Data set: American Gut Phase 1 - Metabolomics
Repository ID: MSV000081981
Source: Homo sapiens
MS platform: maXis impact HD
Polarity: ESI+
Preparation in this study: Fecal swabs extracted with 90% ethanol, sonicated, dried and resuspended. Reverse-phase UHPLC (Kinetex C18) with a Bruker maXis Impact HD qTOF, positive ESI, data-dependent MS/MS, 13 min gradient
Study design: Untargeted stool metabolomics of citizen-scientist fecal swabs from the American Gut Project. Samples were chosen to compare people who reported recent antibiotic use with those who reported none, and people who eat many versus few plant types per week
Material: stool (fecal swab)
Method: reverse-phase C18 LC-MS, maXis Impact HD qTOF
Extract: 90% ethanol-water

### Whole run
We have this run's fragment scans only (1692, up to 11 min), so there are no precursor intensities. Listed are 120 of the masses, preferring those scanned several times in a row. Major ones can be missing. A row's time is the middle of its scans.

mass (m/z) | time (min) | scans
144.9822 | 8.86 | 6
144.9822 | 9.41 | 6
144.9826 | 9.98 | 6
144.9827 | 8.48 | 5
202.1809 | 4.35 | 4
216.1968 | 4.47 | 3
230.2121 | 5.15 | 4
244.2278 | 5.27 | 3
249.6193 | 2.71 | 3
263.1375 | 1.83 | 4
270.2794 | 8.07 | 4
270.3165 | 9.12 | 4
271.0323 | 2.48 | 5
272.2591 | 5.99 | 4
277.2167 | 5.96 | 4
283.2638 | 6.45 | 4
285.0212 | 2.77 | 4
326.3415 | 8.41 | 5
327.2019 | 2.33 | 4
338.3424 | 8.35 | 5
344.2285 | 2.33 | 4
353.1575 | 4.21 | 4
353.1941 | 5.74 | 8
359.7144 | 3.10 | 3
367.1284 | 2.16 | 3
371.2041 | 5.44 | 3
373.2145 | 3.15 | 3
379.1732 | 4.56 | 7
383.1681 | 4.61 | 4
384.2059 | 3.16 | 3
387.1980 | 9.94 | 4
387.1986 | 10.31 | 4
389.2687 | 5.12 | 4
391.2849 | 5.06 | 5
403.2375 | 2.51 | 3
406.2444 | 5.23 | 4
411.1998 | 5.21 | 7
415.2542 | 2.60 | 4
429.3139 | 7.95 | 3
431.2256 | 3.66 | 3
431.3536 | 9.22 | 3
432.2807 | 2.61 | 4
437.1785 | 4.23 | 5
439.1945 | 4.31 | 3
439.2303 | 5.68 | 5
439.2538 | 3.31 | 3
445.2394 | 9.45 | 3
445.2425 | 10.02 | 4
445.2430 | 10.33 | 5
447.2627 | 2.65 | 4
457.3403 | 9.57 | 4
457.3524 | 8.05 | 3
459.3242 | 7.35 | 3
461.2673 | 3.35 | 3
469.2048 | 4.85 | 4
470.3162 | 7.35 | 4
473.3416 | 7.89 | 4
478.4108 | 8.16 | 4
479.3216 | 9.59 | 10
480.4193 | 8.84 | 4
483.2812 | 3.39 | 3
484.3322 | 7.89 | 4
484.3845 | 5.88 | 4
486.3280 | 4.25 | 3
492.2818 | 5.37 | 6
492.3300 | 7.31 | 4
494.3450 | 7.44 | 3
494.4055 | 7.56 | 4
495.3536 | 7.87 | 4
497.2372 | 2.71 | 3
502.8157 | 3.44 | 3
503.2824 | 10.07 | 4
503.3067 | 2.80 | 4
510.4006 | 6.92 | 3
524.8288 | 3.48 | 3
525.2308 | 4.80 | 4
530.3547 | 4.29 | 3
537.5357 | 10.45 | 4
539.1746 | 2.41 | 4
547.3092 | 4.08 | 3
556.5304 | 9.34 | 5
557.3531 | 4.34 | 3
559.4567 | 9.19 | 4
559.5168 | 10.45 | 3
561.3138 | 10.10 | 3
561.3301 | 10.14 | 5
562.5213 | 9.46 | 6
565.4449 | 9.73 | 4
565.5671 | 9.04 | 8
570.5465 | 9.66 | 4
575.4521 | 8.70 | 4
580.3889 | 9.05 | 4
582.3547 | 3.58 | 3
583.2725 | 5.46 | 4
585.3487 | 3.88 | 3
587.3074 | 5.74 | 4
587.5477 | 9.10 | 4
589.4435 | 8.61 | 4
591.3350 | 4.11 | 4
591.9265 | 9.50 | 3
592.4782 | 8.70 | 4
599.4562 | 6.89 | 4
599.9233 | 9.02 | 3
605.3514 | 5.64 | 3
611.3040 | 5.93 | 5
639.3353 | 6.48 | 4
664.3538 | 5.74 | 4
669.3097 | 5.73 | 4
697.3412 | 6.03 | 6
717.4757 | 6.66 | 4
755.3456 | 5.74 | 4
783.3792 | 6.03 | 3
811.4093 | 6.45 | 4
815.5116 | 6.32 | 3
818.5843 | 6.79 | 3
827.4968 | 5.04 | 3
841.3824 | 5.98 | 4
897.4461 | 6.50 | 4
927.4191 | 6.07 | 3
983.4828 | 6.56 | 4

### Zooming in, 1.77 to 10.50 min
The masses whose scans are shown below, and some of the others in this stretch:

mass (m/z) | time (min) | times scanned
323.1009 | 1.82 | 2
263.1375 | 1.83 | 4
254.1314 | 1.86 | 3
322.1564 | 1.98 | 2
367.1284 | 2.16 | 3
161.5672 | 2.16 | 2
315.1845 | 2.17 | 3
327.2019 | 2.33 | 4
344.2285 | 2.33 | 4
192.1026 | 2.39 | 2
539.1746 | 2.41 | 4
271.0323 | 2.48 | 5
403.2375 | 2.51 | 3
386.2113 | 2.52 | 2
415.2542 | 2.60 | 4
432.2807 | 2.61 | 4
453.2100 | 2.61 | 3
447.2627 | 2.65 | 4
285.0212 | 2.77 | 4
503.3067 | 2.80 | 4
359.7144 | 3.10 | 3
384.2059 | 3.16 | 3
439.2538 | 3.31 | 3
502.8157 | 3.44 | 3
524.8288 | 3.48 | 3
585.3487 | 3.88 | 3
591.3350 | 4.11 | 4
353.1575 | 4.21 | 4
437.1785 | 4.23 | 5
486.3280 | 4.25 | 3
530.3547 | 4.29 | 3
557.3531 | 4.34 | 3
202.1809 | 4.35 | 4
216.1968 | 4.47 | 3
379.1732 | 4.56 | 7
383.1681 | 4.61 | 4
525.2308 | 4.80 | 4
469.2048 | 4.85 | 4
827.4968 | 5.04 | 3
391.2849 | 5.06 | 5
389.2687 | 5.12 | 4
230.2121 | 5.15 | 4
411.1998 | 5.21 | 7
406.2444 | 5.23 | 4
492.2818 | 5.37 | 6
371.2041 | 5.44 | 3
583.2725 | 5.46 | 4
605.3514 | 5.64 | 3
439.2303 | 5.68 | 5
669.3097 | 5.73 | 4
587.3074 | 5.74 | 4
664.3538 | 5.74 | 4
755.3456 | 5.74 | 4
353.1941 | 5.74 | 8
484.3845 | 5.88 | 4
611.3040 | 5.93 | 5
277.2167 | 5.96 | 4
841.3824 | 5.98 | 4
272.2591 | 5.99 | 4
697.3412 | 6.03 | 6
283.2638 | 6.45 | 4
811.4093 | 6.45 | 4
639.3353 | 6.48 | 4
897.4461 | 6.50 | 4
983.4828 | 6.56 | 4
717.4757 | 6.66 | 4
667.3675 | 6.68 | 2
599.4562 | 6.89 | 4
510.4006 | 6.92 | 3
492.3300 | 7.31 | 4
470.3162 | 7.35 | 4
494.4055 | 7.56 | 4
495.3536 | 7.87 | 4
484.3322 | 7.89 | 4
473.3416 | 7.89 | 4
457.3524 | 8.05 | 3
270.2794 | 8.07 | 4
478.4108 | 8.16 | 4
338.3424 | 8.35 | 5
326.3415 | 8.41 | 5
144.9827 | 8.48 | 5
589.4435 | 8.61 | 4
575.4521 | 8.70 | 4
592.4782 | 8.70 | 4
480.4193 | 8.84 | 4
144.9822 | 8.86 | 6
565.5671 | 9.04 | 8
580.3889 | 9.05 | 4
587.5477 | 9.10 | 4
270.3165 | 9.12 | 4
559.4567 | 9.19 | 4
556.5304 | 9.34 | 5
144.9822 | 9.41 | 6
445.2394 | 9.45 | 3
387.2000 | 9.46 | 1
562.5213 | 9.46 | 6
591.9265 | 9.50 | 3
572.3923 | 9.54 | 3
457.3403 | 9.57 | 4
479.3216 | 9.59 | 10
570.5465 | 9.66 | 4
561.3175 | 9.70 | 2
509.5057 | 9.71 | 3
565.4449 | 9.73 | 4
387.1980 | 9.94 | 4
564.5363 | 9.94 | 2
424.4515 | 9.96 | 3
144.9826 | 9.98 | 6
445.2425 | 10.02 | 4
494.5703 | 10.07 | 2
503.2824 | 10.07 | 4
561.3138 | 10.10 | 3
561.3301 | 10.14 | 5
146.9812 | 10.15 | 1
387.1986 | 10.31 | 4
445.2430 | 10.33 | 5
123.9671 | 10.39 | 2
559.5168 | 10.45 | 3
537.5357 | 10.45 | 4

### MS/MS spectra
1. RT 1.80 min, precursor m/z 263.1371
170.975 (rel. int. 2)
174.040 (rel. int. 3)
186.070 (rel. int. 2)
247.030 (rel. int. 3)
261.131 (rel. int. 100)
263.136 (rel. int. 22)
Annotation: Tentative composition C12H20N2NaO3+. This ion alone may not settle the call.

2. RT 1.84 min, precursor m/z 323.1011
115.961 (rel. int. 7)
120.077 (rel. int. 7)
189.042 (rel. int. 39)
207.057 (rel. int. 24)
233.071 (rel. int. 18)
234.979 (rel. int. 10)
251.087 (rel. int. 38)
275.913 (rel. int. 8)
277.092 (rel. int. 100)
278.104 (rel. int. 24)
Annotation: Tentative composition C18H15N2O4+. This scan alone may not settle the call.

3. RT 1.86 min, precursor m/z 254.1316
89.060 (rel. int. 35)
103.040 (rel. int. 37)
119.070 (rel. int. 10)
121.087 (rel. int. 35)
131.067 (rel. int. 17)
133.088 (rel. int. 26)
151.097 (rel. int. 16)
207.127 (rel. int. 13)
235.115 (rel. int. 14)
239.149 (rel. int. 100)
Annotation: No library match. No confident formula.

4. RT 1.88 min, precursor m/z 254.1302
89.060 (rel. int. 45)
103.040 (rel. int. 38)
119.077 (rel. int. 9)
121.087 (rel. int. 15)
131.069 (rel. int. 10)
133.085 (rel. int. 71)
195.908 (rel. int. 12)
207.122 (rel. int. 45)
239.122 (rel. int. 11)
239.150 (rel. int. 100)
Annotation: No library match. No confident formula.

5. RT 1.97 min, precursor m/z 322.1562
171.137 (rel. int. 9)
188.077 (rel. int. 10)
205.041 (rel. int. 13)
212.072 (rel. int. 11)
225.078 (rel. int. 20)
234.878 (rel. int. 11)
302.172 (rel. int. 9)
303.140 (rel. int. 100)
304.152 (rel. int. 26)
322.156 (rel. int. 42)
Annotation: Tentative composition C19H20N3O2+. This scan alone may not settle the call.

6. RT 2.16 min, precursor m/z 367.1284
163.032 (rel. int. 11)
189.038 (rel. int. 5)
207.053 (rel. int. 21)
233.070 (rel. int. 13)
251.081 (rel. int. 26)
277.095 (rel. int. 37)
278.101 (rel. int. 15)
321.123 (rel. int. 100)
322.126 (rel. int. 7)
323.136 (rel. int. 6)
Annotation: Tentative composition C20H19N2O5+. This scan alone may not settle the call. Confidence 0.82.
Peaks: 321.123 = C19H17N2O3+; 277.095 = C17H13N2O2+; 251.081 = C15H11N2O2+; 233.070 = C15H9N2O+; 207.053 = C10H9NO4+•

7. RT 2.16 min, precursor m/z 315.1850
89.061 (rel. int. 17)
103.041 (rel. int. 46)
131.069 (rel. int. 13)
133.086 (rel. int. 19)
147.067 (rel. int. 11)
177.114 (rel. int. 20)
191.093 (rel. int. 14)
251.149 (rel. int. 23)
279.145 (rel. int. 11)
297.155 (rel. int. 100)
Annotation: Probably not a sample metabolite as such: magnesium adduct ion, MgC15H31O3S+. Confidence 0.50.

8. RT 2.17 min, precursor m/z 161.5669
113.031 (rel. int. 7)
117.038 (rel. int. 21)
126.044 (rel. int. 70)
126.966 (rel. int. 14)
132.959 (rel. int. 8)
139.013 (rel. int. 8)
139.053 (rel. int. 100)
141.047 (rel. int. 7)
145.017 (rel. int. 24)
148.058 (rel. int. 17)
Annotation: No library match. No confident formula.

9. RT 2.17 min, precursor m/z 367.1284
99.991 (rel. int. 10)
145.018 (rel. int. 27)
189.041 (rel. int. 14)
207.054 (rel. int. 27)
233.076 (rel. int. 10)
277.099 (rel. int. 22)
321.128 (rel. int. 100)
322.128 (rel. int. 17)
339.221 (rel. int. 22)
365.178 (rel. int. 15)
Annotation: Tentative composition C20H19N2O5+.

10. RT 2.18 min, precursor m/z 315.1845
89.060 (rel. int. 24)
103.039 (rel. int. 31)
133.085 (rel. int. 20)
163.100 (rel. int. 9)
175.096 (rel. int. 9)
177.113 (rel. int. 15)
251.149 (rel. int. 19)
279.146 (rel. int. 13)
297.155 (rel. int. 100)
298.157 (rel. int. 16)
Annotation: Probably not a sample metabolite as such: magnesium adduct ion, MgC15H31O3S+. Confidence 0.50.

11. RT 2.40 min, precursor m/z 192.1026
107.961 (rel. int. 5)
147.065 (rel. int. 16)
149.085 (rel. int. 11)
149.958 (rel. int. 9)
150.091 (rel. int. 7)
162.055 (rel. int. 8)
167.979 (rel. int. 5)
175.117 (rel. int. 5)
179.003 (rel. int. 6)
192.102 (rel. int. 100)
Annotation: Tentative composition C11H14NO2+. This scan alone may not settle the call.

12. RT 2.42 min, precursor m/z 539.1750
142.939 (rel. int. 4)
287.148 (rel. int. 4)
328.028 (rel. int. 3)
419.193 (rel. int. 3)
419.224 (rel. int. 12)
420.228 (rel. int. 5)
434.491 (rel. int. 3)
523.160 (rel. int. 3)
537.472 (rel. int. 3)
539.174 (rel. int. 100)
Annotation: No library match. No confident formula.

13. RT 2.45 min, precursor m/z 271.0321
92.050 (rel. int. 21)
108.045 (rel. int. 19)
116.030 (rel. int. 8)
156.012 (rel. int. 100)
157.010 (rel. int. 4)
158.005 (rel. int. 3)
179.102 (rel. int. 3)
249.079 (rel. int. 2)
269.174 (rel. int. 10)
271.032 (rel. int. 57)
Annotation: sulfamethizole, Cc1nnc(NS(=O)(=O)c2ccc(N)cc2)s1; C9H10N4O2S2, [M+H]+. No standard was run.

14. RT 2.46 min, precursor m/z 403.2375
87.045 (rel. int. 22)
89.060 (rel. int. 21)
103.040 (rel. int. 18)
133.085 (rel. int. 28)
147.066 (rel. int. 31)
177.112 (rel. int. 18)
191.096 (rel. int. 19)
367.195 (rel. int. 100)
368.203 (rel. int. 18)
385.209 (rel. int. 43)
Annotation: Reads as metal adduct ion. Confidence 0.55.

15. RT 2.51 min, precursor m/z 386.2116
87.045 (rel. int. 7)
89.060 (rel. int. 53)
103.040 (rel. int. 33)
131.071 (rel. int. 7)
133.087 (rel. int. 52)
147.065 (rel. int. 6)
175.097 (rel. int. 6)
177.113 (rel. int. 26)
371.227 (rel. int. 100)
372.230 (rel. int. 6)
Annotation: Probably not a sample metabolite as such: magnesium adduct ion, MgC13H34N2O9+. This scan alone may not settle the call. Confidence 0.60.

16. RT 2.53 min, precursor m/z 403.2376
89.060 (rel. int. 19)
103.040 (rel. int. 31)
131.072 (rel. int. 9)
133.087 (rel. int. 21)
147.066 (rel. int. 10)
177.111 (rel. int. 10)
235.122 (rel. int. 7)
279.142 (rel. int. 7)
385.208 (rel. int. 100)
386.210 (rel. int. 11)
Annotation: Probably not a sample metabolite as such: magnesium adduct ion, MgC14H36N4O6Na+. Confidence 0.73.

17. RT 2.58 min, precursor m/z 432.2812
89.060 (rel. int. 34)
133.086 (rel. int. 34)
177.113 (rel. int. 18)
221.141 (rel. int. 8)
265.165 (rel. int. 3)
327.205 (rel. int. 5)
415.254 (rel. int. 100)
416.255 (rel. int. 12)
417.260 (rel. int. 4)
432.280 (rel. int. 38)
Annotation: Likely Nonaethylene glycol, OCCOCCOCCOCCOCCOCCOCCOCCOCCO (C18H38O10, [M+NH4]+). Confidence 0.87. Class: Organooxygen compounds.
Chance of each structure for C18H38O10 [M+NH4]+: Nonaethylene glycol, OCCOCCOCCOCCOCCOCCOCCOCCOCCO 87%; other 13%
Peaks: 432.280 = C18H42NO10+ (precursor); 415.254 = C18H39O10+; 177.113 = C8H17O4+ (piece *CCOCCOCCOCCO); 89.060 = C4H9O2+ (piece *CCOCCO)

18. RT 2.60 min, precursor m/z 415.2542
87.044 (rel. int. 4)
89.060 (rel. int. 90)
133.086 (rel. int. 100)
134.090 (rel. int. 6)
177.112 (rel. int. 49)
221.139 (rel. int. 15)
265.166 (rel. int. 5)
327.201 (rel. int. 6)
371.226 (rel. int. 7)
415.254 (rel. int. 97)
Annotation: Comes out with scan 17, and the two masses fit one molecule, C18H38O10, as [M+NH4]+ there and [M+H]+ here. Neutral formula C18H38O10 ([M+H]+); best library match Nonaethylene glycol, SMILES OCCOCCOCCOCCOCCOCCOCCOCCOCCO. No standard was run, so an isomer is possible. Class: Organooxygen compounds.
Peaks: 415.254 = C18H39O10+ (precursor); 371.226 = C16H35O9+; 327.201 = C14H31O8+ (piece *OCCOCCOCCOCCOCCOCCOCCO); 265.166 = C12H25O6+ (piece *CCOCCOCCOCCOCCOCCO); 221.139 = C10H21O5+ (piece *CCOCCOCCOCCOCCO); 177.112 = C8H17O4+ (piece *CCOCCOCCOCCO); 89.060 = C4H9O2+ (piece *CCOCCO); 87.044 = C4H7O2+

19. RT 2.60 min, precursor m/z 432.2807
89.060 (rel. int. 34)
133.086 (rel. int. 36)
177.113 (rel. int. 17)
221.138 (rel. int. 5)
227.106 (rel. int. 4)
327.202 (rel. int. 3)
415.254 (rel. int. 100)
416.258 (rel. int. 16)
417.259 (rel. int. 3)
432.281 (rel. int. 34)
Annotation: Likely Nonaethylene glycol, OCCOCCOCCOCCOCCOCCOCCOCCOCCO (C18H38O10, [M+NH4]+). Confidence 0.87.
Chance of each structure for C18H38O10 [M+NH4]+: Nonaethylene glycol, OCCOCCOCCOCCOCCOCCOCCOCCOCCO 87%; other 13%
Peaks: 432.281 = C18H42NO10+ (precursor); 415.254 = C18H39O10+; 221.138 = C10H21O5+ (piece *CCOCCOCCOCCOCCO); 177.113 = C8H17O4+ (piece *CCOCCOCCOCCO); 89.060 = C4H9O2+ (piece *CCOCCO)

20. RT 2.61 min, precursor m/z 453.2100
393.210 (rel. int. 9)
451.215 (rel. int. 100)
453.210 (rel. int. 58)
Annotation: Comes out with scan 17, and the two masses fit one molecule, C18H38O10, as [M+NH4]+ there and [M+K]+ here. The ion is then C18H38KO10+.

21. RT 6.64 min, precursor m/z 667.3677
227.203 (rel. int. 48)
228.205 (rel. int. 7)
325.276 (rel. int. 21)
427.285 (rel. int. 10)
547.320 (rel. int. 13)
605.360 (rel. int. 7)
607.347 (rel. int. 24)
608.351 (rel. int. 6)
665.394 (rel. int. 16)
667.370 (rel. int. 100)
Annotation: Ion C38H45F2N8O+; neutral C38H44F2N8O, RDBE 20; structure open.
Peaks: 667.370 = C38H45F2N8O+ (precursor); 605.360 = C37H44FN7+•

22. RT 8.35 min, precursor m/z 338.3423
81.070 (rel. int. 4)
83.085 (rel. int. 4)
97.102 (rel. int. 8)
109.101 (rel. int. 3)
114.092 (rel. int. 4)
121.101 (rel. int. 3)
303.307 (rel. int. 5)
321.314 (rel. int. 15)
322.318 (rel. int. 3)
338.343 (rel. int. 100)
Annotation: Ion C22H44NO+, likely [M+H]+ of C22H43NO; structure open. Confidence 0.95. Class: Fatty Acyls.
Peaks: 338.343 = C22H44NO+ (precursor); 321.314 = C22H41O+; 121.101 = C9H13+; 114.092 = C6H12NO+; 109.101 = C8H13+; 97.102 = C7H13+; 83.085 = C6H11+; 81.070 = C6H9+

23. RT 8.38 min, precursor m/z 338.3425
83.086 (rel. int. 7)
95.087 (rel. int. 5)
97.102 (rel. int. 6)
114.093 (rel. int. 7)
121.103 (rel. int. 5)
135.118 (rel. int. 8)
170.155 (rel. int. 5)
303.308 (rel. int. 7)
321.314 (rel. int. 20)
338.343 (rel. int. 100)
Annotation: Ion C22H44NO+, likely [M+H]+ of C22H43NO; structure open. Confidence 0.96.
Peaks: 338.343 = C22H44NO+ (precursor); 321.314 = C22H41O+; 170.155 = C10H20NO+; 97.102 = C7H13+; 83.086 = C6H11+

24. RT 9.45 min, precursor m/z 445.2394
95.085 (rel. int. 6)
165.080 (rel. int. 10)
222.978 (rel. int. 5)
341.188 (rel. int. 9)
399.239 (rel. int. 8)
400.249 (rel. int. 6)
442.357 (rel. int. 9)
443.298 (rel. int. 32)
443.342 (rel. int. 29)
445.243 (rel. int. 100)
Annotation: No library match. No confident formula. Low-mass fragments fit 95.085 C7H11+.

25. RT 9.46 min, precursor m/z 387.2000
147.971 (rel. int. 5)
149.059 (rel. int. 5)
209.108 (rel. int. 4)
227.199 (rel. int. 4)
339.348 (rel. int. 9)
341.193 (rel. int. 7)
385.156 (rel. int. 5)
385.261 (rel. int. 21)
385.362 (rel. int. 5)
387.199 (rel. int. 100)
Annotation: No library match. No confident formula. Mass differences fit CH2O2 to 341.193.

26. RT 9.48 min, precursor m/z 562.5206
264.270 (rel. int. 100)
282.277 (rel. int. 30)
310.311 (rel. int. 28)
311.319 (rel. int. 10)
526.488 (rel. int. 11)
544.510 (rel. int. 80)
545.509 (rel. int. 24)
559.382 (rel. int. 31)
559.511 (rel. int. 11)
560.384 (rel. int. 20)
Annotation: Level 3: Cer 18:1;O2/18:2 | C36H67NO3 | [M+H]+. Double-bond positions are not determined.
Peaks: 544.510 = C36H66NO2+; 310.311 = C20H40NO+; 282.277 = C18H36NO+; 264.270 = C18H34N+

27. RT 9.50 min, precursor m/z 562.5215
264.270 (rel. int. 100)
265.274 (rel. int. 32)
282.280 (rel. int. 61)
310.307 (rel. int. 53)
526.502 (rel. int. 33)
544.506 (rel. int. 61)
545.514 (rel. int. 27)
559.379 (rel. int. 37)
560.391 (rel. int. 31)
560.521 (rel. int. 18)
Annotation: Level 3: Cer 18:1;O2/18:2 | C36H67NO3 | [M+H]+.
Peaks: 545.514 = C36H67NO2+•; 544.506 = C36H66NO2+; 282.280 = C18H36NO+

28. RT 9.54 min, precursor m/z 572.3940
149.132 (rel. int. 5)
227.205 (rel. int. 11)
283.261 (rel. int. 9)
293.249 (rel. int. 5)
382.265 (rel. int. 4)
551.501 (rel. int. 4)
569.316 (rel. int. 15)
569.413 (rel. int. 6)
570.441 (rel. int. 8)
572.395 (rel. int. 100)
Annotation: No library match. No confident formula. Low-mass fragments fit 149.132 C11H17+.

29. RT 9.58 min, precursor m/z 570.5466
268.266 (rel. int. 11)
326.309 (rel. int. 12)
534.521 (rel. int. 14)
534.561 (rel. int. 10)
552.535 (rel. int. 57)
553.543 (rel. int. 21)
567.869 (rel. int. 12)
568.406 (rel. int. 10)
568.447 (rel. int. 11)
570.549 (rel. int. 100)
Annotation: Ion C35H72NO4+, likely [M+H]+ of C35H71NO4; structure open.

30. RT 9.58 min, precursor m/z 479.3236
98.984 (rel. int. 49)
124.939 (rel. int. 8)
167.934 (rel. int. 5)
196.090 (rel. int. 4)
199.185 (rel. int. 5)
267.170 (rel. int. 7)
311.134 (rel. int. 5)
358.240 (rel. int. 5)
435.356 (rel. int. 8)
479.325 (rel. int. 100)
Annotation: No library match. No confident formula.

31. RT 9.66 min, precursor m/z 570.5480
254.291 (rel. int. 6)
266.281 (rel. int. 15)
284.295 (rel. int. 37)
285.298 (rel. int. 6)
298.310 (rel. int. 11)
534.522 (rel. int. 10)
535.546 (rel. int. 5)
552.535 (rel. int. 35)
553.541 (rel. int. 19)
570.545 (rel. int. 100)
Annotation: Tentatively the lipid Cer 35:0;O3 (C35H71NO4, [M+H]+). Confidence 0.58.
Peaks: 570.545 = C35H72NO4+ (precursor); 552.535 = C35H70NO3+; 534.522 = C35H68NO2+; 298.310 = C19H40NO+; 284.295 = C18H38NO+

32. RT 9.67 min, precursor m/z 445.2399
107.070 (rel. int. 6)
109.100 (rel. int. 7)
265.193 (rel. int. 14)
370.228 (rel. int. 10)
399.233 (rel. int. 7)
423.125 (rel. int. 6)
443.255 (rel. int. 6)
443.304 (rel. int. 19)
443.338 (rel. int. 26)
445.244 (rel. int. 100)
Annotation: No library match. No confident formula. Mass differences fit CH2O2 to 399.233. Low-mass fragments fit 107.070 C4H11O3+.

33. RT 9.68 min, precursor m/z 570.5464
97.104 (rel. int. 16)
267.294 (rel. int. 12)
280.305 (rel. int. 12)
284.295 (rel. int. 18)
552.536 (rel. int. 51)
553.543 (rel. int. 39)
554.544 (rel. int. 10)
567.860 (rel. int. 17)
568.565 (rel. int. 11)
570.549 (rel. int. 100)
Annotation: Probably Cer 35:0;O3, C35H71NO4, as [M+H]+.

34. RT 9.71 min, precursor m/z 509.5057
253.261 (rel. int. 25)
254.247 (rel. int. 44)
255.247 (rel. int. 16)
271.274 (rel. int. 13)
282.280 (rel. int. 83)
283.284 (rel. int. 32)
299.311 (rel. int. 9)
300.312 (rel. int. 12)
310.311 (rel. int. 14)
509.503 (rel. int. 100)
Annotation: Tentative composition C32H65N2O2+. This scan alone may not settle the call. Confidence 0.77.
Chance of each structure for C32H64N2O2 [M+H]+: N-[2-(tetradecanoylamino)ethyl]hexadecanamide, CCCCCCCCCCCCCCCC(=O)NCCNC(=O)CCCCCCCCCCCCC 11%; N-[4-(tetradecanoylamino)butyl]tetradecanamide, CCCCCCCCCCCCCC(=O)NCCCCNC(=O)CCCCCCCCCCCCC 3%; other 86%
Peaks: 509.503 = C32H65N2O2+ (precursor); 310.311 = C20H40NO+; 282.280 = C18H36NO+; 271.274 = C16H35N2O+; 254.247 = C16H32NO+

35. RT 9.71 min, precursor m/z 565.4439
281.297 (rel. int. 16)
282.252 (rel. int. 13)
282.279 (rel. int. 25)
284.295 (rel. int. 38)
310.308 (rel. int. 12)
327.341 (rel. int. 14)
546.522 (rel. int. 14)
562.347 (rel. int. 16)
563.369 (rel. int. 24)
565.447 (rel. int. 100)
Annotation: Tentative composition C32H62NaO6+. This ion alone may not settle the call. Much of the strong signal is not assigned to this ion.

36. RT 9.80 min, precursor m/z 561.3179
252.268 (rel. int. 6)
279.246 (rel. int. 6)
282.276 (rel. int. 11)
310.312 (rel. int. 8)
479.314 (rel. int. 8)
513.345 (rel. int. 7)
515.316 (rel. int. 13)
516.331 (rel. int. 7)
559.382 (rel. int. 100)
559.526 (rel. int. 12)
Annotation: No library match. No confident formula.

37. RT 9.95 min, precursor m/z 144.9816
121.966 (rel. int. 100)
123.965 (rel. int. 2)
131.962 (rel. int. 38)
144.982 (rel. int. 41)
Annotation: Reads as inorganic or metal-containing ion. Confidence 0.80.

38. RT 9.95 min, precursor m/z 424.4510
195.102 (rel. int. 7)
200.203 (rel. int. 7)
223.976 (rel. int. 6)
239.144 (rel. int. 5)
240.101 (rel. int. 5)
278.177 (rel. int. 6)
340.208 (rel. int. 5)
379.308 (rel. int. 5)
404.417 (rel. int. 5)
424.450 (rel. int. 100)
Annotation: Tentative composition C28H58NO+. This scan alone may not settle the call.

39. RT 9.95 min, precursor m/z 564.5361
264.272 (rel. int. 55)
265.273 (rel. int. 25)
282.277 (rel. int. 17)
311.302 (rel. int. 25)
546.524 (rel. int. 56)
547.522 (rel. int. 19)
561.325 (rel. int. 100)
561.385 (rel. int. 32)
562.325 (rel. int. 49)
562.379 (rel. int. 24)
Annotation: The ion is C36H70NO3+. Much of the strong signal is not assigned to this ion.

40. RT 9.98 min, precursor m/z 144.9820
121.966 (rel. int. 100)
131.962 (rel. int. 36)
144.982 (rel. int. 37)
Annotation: Reads as inorganic or metal-containing ion. Confidence 0.80.

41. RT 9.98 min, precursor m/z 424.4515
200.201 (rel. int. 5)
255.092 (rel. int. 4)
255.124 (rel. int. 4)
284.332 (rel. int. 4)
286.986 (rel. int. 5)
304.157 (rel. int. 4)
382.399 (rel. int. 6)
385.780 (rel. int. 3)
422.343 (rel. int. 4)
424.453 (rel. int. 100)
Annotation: Tentative composition C28H58NO+. This scan alone may not settle the call.

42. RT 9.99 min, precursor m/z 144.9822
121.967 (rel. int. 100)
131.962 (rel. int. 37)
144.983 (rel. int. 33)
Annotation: Reads as inorganic or metal-containing ion. Confidence 0.80.

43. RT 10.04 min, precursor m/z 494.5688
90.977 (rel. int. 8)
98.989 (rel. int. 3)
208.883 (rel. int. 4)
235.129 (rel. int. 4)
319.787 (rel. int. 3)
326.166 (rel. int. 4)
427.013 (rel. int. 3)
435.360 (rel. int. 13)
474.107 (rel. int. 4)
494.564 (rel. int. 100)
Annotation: Tentative composition C34H72N+. This scan alone may not settle the call.

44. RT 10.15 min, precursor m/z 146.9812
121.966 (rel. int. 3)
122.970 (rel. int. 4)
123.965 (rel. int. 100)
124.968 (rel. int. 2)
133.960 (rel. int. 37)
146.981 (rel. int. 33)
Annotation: Reads as inorganic or metal-containing ion. Confidence 0.80.

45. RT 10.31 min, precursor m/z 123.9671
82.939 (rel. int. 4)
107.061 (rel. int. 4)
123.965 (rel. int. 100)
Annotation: Reads as inorganic or metal-containing ion. This scan alone may not settle the call. Confidence 0.58.

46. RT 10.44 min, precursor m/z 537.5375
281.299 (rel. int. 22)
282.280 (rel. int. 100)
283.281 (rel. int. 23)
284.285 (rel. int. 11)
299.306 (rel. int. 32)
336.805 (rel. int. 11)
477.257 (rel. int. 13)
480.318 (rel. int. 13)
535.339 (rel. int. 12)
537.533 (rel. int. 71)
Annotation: [M+H]+ of C34H68N2O2; a weak lead is N-[2-(hexadecanoylamino)ethyl]hexadecanamide, CCCCCCCCCCCCCCCC(=O)NCCNC(=O)CCCCCCCCCCCCCCC or something close to it. This scan alone may not settle the call. Confidence 0.58.
Peaks: 537.533 = C34H69N2O2+ (precursor); 299.306 = C18H39N2O+; 282.280 = C18H36NO+

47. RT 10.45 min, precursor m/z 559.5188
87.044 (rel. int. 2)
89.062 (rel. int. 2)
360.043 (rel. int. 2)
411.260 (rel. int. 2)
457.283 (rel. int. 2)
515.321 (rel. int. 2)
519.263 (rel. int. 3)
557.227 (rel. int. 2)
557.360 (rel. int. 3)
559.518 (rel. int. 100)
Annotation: Elutes with scan 46, and together they fit one molecule, C34H68N2O2, as [M+H]+ there and [M+Na]+ here. The ion is then C34H68N2NaO2+.

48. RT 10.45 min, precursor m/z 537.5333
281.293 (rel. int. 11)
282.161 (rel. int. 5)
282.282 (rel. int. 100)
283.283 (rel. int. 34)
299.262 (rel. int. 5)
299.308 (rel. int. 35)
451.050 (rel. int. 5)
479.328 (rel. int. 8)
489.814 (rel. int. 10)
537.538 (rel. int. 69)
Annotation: The ion is C34H69N2O2+. This scan alone may not settle the call. Much of the strong signal is not assigned to this ion.

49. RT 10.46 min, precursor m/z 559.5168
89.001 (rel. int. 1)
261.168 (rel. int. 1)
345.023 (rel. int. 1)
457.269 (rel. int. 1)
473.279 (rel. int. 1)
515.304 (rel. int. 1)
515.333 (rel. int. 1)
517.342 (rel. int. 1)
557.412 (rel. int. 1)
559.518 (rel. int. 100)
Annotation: Appears at about the same time as scan 46, and the two masses fit one molecule, C34H68N2O2, as [M+H]+ there and [M+Na]+ here. The ion is then C34H68N2NaO2+.

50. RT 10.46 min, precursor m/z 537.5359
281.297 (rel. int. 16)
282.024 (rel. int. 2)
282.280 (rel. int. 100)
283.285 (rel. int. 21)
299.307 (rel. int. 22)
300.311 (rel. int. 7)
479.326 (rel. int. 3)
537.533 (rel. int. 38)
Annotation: [M+H]+ of C34H68N2O2; a weak lead is N-[2-(hexadecanoylamino)ethyl]hexadecanamide, CCCCCCCCCCCCCCCC(=O)NCCNC(=O)CCCCCCCCCCCCCCC or something close to it. Confidence 0.63. Class: Fatty Acyls. This scan alone may not settle the call.
Peaks: 537.533 = C34H69N2O2+ (precursor); 299.307 = C18H39N2O+; 282.280 = C18H36NO+

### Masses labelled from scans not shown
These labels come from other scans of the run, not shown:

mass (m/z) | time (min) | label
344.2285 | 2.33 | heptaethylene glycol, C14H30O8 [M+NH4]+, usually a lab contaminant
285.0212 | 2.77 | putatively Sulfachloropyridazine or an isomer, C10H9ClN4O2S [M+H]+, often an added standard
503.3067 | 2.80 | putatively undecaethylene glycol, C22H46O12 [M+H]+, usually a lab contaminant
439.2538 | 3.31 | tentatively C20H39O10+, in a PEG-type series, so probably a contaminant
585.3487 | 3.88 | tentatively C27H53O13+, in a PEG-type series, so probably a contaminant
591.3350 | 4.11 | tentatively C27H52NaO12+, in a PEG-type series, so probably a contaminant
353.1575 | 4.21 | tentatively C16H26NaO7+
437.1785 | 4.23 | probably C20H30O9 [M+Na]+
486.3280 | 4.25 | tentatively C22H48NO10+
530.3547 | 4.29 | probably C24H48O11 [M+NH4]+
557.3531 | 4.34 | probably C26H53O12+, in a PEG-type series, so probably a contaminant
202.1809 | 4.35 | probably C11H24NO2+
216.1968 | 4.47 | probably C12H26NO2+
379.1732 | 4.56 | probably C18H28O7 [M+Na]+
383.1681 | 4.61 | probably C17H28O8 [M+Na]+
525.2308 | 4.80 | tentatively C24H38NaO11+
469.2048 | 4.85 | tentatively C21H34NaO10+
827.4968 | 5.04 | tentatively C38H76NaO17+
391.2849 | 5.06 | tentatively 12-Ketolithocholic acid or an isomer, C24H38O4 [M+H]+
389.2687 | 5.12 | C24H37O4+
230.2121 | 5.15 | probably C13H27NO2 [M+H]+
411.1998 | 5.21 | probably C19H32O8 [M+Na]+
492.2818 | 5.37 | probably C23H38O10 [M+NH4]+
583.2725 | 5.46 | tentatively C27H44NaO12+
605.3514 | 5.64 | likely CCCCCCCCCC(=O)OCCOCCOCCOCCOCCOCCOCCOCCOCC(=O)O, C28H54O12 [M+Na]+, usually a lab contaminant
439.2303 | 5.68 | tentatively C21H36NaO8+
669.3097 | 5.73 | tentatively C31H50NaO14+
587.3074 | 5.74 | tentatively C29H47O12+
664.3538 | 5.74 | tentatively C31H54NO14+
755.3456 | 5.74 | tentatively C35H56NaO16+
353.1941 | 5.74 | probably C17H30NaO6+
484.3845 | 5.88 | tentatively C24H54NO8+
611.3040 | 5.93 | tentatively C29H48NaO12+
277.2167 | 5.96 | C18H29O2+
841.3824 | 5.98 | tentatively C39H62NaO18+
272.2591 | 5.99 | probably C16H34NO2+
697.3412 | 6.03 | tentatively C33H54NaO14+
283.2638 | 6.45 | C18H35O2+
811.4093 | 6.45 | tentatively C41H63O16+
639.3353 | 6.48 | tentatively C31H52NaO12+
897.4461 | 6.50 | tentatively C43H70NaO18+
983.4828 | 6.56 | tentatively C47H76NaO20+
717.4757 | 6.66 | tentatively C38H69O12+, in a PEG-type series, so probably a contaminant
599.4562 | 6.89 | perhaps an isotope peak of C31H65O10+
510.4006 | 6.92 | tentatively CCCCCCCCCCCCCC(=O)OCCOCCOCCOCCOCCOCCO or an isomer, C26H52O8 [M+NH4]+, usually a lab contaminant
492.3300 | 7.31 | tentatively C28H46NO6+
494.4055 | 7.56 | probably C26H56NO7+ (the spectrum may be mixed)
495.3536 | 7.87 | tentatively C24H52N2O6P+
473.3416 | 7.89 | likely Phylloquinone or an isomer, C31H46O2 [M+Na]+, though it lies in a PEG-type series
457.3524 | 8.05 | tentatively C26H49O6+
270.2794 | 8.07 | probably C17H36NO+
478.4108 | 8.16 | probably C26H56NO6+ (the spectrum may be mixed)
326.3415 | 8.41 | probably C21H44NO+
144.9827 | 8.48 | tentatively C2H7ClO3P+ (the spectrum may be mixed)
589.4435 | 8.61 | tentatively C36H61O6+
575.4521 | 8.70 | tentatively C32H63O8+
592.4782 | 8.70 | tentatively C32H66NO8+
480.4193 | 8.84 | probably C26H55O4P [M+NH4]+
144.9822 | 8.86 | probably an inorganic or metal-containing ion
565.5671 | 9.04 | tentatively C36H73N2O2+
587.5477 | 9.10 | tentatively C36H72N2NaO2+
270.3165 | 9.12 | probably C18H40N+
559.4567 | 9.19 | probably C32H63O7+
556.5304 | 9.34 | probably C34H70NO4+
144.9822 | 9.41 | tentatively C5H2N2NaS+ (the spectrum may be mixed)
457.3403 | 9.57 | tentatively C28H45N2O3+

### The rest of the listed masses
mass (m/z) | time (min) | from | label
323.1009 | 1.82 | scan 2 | tentatively C18H15N2O4+
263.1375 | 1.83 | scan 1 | tentatively C12H20N2NaO3+
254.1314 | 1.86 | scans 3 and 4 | unlabelled
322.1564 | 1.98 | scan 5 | tentatively C19H20N3O2+
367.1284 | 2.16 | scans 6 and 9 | tentatively C20H19N2O5+
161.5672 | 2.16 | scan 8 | unlabelled
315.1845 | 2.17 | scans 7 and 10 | probably a magnesium adduct ion, in a PEG-type series, so probably a contaminant
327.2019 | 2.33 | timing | probably [M+H]+ of the molecule that gives 344.2285 (heptaethylene glycol), usually a lab contaminant
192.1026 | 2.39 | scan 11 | tentatively C11H14NO2+
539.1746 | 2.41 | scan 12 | unlabelled
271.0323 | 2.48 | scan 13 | likely sulfamethizole, C9H10N4O2S2 [M+H]+, often an added standard
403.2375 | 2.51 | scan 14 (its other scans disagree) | probably a metal adduct ion, in a PEG-type series, so probably a contaminant
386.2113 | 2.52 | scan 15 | probably a magnesium adduct ion, in a PEG-type series, so probably a contaminant
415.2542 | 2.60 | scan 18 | putatively Nonaethylene glycol, C18H38O10 [M+H]+, usually a lab contaminant
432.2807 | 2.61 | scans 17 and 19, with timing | probably [M+NH4]+ of the molecule that gives 415.2542 (putatively Nonaethylene glycol), usually a lab contaminant
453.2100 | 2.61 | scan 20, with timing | probably [M+K]+ of the molecule that gives 415.2542 (putatively Nonaethylene glycol), usually a lab contaminant
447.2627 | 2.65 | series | likely an ethoxylated polymer, one of a series with steps of C2H4O
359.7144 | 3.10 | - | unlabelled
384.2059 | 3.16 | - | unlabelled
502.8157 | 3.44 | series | likely an ethoxylated polymer, one of a series with steps of C2H4O
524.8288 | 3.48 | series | likely an ethoxylated polymer, one of a series with steps of C2H4O
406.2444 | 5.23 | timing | probably [M+NH4]+ of the molecule that gives 411.1998 (C19H32O8)
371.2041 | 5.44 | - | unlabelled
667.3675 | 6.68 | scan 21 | C38H45F2N8O+
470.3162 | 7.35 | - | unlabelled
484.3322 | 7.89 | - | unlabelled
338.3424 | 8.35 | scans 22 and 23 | probably C22H43NO [M+H]+
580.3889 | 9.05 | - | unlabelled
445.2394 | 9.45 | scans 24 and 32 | unlabelled
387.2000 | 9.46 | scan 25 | unlabelled
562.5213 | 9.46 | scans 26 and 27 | Cer 18:1;O2/18:2, C36H67NO3 [M+H]+
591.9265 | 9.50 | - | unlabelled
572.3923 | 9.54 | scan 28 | unlabelled
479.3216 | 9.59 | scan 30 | unlabelled
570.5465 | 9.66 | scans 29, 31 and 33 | likely Cer 35:0;O3, C35H71NO4 [M+H]+
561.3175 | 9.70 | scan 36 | unlabelled
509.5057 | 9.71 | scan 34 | tentatively C32H65N2O2+
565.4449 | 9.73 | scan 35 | tentatively C32H62NaO6+ (the spectrum may be mixed)
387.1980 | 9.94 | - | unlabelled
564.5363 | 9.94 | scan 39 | probably C36H70NO3+ (the spectrum may be mixed)
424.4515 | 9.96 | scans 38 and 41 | tentatively C28H58NO+
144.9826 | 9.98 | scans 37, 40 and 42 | probably an inorganic or metal-containing ion
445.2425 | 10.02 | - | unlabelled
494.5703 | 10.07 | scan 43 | tentatively C34H72N+
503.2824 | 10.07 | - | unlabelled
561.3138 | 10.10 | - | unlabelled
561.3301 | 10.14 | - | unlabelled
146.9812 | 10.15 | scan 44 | probably an inorganic or metal-containing ion
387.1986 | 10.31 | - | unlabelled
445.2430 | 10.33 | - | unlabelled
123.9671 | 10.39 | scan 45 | probably an inorganic or metal-containing ion
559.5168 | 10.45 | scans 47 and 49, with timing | probably [M+Na]+ of the molecule that gives 537.5357 (tentatively N-[2-(hexadecanoylamino)ethyl]hexadecanamide or an isomer), usually a lab contaminant
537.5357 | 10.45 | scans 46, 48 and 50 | tentatively N-[2-(hexadecanoylamino)ethyl]hexadecanamide or an isomer, C34H68N2O2 [M+H]+, usually a lab contaminant

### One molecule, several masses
- At 2.33 min, 2 masses probably come from one molecule, heptaethylene glycol (C14H30O8), usually a lab contaminant: 344.2285 [M+NH4]+ and 327.2019 [M+H]+.
- At 2.60 min, 3 masses probably come from one molecule, putatively Nonaethylene glycol (C18H38O10), usually a lab contaminant: 415.2542 [M+H]+, 432.2807 [M+NH4]+ and 453.2100 [M+K]+.
- At 5.21 min, 2 masses probably come from one molecule, C19H32O8: 411.1998 [M+Na]+ and 406.2444 [M+NH4]+.
- At 10.45 min, 2 masses probably come from one molecule, tentatively N-[2-(hexadecanoylamino)ethyl]hexadecanamide or an isomer (C34H68N2O2), usually a lab contaminant: 537.5357 [M+H]+ and 559.5168 [M+Na]+.